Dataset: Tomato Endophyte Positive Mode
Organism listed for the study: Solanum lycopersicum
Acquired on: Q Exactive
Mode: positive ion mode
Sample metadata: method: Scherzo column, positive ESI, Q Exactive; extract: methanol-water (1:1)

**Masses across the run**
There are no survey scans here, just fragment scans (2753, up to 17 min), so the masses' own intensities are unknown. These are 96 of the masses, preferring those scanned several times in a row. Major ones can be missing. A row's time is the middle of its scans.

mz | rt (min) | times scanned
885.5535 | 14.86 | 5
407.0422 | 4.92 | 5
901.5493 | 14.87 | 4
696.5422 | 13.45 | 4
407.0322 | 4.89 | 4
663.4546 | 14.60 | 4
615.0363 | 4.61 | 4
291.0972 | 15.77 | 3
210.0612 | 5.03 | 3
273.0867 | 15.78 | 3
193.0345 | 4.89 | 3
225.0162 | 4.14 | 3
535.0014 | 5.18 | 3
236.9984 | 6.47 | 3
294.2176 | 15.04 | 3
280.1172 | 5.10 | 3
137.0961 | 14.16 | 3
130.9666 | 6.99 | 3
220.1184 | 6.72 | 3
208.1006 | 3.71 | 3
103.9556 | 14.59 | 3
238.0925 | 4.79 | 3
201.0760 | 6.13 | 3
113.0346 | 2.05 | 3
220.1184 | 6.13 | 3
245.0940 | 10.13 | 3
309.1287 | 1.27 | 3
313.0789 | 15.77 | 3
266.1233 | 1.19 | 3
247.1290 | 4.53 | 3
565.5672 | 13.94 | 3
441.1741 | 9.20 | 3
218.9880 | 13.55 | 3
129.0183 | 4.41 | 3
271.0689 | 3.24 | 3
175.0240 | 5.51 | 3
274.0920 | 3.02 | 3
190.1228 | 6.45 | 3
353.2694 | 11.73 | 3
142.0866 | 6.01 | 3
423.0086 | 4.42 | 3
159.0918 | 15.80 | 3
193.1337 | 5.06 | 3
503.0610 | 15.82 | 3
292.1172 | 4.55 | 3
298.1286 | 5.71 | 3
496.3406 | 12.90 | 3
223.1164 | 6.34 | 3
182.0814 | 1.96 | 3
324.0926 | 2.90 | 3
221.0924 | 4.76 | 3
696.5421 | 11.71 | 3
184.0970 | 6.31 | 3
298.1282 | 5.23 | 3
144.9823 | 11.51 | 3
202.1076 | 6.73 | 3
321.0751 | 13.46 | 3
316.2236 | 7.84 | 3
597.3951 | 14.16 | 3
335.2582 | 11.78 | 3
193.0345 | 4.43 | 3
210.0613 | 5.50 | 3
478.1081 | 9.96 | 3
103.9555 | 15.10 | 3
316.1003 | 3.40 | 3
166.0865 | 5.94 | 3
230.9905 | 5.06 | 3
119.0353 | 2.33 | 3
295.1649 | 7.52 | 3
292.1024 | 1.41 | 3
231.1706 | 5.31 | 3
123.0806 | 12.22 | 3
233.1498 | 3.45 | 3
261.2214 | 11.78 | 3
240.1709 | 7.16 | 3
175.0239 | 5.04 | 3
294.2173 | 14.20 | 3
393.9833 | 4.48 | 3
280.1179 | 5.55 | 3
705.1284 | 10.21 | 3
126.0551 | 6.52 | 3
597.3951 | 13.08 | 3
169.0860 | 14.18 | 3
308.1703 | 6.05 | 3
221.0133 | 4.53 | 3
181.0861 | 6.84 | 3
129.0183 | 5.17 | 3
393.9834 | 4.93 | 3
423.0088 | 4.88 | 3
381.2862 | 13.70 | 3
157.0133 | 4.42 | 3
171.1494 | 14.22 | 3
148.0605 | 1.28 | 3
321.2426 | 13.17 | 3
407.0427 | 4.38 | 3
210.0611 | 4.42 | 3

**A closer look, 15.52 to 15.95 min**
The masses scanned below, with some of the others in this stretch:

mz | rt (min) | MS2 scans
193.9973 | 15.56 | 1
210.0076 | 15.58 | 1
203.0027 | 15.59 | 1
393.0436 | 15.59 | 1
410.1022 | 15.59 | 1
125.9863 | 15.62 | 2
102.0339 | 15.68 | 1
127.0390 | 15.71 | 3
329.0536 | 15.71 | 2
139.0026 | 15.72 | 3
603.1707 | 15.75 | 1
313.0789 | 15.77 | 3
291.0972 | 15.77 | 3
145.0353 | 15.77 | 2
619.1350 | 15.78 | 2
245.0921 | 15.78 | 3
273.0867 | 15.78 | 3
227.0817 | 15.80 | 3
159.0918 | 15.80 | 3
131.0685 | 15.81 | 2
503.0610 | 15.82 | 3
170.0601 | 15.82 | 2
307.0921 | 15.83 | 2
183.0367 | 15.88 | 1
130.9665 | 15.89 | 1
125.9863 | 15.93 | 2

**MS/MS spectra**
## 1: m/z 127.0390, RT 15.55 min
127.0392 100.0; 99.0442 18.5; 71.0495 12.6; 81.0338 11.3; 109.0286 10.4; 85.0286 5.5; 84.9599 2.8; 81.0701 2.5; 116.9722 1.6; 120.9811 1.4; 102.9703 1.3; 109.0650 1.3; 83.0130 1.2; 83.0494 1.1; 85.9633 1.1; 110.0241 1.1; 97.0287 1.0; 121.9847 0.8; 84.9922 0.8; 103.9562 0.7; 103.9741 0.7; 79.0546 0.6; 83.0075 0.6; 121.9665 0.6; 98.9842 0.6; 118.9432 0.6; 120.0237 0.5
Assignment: Fragments: 99.0442 C5H7O2+, 81.0338 C5H5O+, 71.0495 C4H7O+. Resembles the [M+H]+ spectrum of patulin (O=C1C=C2C(=CCOC2O)O1, m/z 155.0339); the precursor differs by -CO. 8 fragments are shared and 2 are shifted. So [M+H]+ of C6H6O3. The scaffold is a hypothesis.

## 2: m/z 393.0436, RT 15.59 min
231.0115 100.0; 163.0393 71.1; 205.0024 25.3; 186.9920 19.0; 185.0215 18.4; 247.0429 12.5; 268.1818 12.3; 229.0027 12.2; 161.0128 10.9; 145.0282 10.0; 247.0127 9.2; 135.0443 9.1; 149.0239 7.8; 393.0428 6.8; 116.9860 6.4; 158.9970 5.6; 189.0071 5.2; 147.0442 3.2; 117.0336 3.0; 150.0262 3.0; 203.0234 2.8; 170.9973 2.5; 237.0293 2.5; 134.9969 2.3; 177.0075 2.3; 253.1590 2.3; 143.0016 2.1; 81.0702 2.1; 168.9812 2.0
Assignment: Fragment formulas: 231.0115 C6H8NaO8+, 185.0215 C9H6NaO3+, 163.0393 C9H7O3+. Likely formula C15H14O11 ([M+Na]+, ion C15H14NaO11+). Confidence 0.90.

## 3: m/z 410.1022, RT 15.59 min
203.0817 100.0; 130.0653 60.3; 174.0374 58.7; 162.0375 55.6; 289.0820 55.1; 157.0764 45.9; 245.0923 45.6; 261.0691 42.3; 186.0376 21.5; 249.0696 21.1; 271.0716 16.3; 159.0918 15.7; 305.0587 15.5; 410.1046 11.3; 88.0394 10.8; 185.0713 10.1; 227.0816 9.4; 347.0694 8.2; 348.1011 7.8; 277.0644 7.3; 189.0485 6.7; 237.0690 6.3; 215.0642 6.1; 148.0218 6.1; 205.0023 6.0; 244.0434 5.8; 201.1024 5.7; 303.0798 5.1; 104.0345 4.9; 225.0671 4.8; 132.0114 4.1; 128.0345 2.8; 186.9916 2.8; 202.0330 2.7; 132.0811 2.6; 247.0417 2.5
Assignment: Assigned product ions: 289.0820 C14H13N2O5+, 203.0817 C11H11N2O2+, 174.0374 C10H8NS+, 162.0375 C9H8NS+, 157.0764 C10H9N2+, 130.0653 C9H8N+. Likely formula C17H19N3O7S ([M+H]+, ion C17H20N3O7S+). Confidence 0.92.
Structure candidates for C17H19N3O7S [M+H]+, most likely first: NC(CSc1[nH]c2ccccc2c1CC(NC(=O)CC(=O)O)C(=O)O)C(=O)O (in silico): 7%; CC(=O)NC(Cc1c(SCC(N)C(=O)O)[nH]c2ccccc12)(C(=O)O)C(=O)O (in silico): 3%; none of these: 90%

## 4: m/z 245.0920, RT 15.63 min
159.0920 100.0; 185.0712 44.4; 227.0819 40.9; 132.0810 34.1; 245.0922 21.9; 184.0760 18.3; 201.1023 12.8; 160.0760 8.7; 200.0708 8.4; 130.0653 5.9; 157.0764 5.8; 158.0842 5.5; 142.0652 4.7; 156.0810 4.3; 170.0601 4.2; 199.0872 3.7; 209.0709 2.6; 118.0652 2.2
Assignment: Fragments: 185.0712 C11H9N2O+, 159.0920 C10H11N2+. Composition C13H13N2O3+; not identified further. Confidence 1.00.

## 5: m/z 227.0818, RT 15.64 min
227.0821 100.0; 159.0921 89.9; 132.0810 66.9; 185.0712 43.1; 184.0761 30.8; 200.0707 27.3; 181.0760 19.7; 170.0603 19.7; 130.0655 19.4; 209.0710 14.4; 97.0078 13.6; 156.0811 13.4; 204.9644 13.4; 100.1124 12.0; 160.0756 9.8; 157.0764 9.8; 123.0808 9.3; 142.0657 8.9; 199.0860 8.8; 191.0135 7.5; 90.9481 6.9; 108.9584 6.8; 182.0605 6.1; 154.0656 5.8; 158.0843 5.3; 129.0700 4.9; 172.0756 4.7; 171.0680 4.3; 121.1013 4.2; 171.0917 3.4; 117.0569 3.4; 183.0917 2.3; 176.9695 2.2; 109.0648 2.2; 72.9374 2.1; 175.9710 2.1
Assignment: Fragments: 200.0707 C12H10NO2+, 185.0712 C11H9N2O+, 184.0761 C12H10NO+, 181.0760 C12H9N2+. Formula only (level 4): ion C13H11N2O2+; adduct uncertain.

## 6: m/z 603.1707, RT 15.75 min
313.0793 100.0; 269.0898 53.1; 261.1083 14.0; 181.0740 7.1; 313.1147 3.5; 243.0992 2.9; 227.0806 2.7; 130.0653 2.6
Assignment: Peaks explained: 261.1083 C10H17N2O6+, 181.0740 C10H10N2Na+. Composition C28H28N4NaO10+; not identified further. Confidence 0.95.

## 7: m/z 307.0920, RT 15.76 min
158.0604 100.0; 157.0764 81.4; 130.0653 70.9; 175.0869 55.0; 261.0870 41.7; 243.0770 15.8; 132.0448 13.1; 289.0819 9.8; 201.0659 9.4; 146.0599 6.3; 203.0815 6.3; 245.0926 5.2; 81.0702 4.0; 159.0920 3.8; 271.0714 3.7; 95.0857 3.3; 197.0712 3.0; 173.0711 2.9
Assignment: Assigned product ions: 158.0604 C10H8NO+, 157.0764 C10H9N2+. Likely formula C14H14N2O6 ([M+H]+, ion C14H15N2O6+). Confidence 0.98.

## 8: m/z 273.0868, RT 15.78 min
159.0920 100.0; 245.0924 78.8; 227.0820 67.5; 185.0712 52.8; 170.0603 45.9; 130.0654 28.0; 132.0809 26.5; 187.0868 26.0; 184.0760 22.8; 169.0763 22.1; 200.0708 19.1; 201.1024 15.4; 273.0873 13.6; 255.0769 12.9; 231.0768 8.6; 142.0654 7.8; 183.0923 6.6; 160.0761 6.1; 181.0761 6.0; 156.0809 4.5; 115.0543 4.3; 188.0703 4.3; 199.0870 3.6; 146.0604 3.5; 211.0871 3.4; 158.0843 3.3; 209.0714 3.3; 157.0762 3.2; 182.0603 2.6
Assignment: Fragments: 245.0924 C13H13N2O3+, 227.0820 C13H11N2O2+, 185.0712 C11H9N2O+, 170.0603 C11H8NO+, 159.0920 C10H11N2+, 130.0654 C9H8N+. Composition C14H13N2O4+; not identified further. Confidence 0.96.

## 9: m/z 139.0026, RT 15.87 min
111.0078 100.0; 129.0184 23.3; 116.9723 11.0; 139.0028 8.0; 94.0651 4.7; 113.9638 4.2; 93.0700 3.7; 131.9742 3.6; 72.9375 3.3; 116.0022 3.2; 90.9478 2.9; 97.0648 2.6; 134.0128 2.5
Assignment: Composition C6H3O4+; not identified further. Confidence 0.96.

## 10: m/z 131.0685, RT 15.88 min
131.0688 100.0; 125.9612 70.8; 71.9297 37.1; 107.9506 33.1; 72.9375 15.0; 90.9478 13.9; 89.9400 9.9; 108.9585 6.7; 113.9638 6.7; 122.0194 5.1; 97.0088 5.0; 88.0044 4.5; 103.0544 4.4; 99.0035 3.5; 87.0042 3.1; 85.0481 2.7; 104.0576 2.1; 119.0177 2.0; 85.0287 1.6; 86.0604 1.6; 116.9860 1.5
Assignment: Ion formula probably C9H8N+. The selected precursor is its M+1 isotope peak.

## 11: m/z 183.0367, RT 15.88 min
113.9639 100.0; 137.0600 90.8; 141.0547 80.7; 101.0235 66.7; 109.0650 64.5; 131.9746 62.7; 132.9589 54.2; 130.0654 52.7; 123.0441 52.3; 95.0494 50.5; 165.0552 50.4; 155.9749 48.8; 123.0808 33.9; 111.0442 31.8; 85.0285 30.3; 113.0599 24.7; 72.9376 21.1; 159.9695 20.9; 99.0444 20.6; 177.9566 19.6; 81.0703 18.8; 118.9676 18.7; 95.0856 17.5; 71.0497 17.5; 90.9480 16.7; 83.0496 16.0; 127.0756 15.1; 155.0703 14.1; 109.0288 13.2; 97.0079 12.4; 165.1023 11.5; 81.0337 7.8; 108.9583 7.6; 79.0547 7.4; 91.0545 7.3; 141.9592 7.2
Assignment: Fragments with one fitting formula: 111.0442 C6H7O2+, 109.0650 C7H9O+, 109.0288 C6H5O2+, 101.0235 C4H5O3+, 85.0285 C4H5O2+. No confident formula. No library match.

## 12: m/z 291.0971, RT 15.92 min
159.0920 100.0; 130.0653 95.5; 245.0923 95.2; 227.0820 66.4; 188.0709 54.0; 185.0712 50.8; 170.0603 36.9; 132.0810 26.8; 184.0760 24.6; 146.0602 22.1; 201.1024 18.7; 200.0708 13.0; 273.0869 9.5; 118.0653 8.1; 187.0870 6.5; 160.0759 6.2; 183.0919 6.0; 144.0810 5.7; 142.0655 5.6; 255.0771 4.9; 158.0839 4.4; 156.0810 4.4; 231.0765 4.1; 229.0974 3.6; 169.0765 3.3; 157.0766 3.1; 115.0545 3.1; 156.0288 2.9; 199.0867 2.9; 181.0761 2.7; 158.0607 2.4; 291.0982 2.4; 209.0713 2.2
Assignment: Mass differences fit CH2O2 to 245.0923, CH2O2 + H2O to 227.0820. Fragment formulas: 245.0923 C13H13N2O3+, 227.0820 C13H11N2O2+, 188.0709 C11H10NO2+, 185.0712 C11H9N2O+, 159.0920 C10H11N2+, 130.0653 C9H8N+. Tentatively Malonyltryptophan, O=C(O)CC(=O)NC(Cc1c[nH]c2ccccc12)C(=O)O (C14H14N2O5, [M+H]+). Confidence 0.52.
Structure candidates for C14H14N2O5 [M+H]+, most likely first: Malonyltryptophan, O=C(O)CC(=O)NC(Cc1c[nH]c2ccccc12)C(=O)O: 52%; none of these: 48%

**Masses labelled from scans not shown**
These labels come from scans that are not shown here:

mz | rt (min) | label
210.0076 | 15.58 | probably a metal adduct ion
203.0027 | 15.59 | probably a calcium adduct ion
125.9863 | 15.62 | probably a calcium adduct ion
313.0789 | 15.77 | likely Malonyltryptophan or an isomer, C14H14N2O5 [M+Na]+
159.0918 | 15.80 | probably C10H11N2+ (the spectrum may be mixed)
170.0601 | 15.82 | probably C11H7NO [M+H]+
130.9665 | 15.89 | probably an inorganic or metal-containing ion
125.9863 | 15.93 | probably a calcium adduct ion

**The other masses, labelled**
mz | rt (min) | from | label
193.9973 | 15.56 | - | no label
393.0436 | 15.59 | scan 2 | probably C15H14O11 [M+Na]+
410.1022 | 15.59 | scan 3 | probably C17H19N3O7S [M+H]+
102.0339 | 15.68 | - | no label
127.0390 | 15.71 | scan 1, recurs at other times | probably C6H6O3 [M+H]+ (perhaps background, or a peak's tail)
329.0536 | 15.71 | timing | probably [M+K]+ of the molecule that gives 313.0789 (likely Malonyltryptophan or an isomer)
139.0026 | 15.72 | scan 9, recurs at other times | C6H3O4+ (perhaps background, or a peak's tail)
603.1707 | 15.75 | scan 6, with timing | probably [2M+Na]+ of the molecule that gives 313.0789 (likely Malonyltryptophan or an isomer)
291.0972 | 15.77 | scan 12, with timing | probably [M+H]+ of the molecule that gives 313.0789 (likely Malonyltryptophan or an isomer)
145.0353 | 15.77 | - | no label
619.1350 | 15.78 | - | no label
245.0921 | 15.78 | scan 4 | C13H13N2O3+
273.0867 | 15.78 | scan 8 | C14H13N2O4+
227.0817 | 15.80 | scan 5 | C13H11N2O2+
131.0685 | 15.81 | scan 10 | perhaps an isotope peak of C9H8N+
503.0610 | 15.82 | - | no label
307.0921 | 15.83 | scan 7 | probably C14H14N2O6 [M+H]+
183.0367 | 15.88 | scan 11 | no label

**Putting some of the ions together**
- At 15.77 min, 4 masses probably come from one molecule, likely Malonyltryptophan or an isomer (C14H14N2O5): 313.0789 [M+Na]+, 291.0972 [M+H]+, 329.0536 [M+K]+ and 603.1707 [2M+Na]+.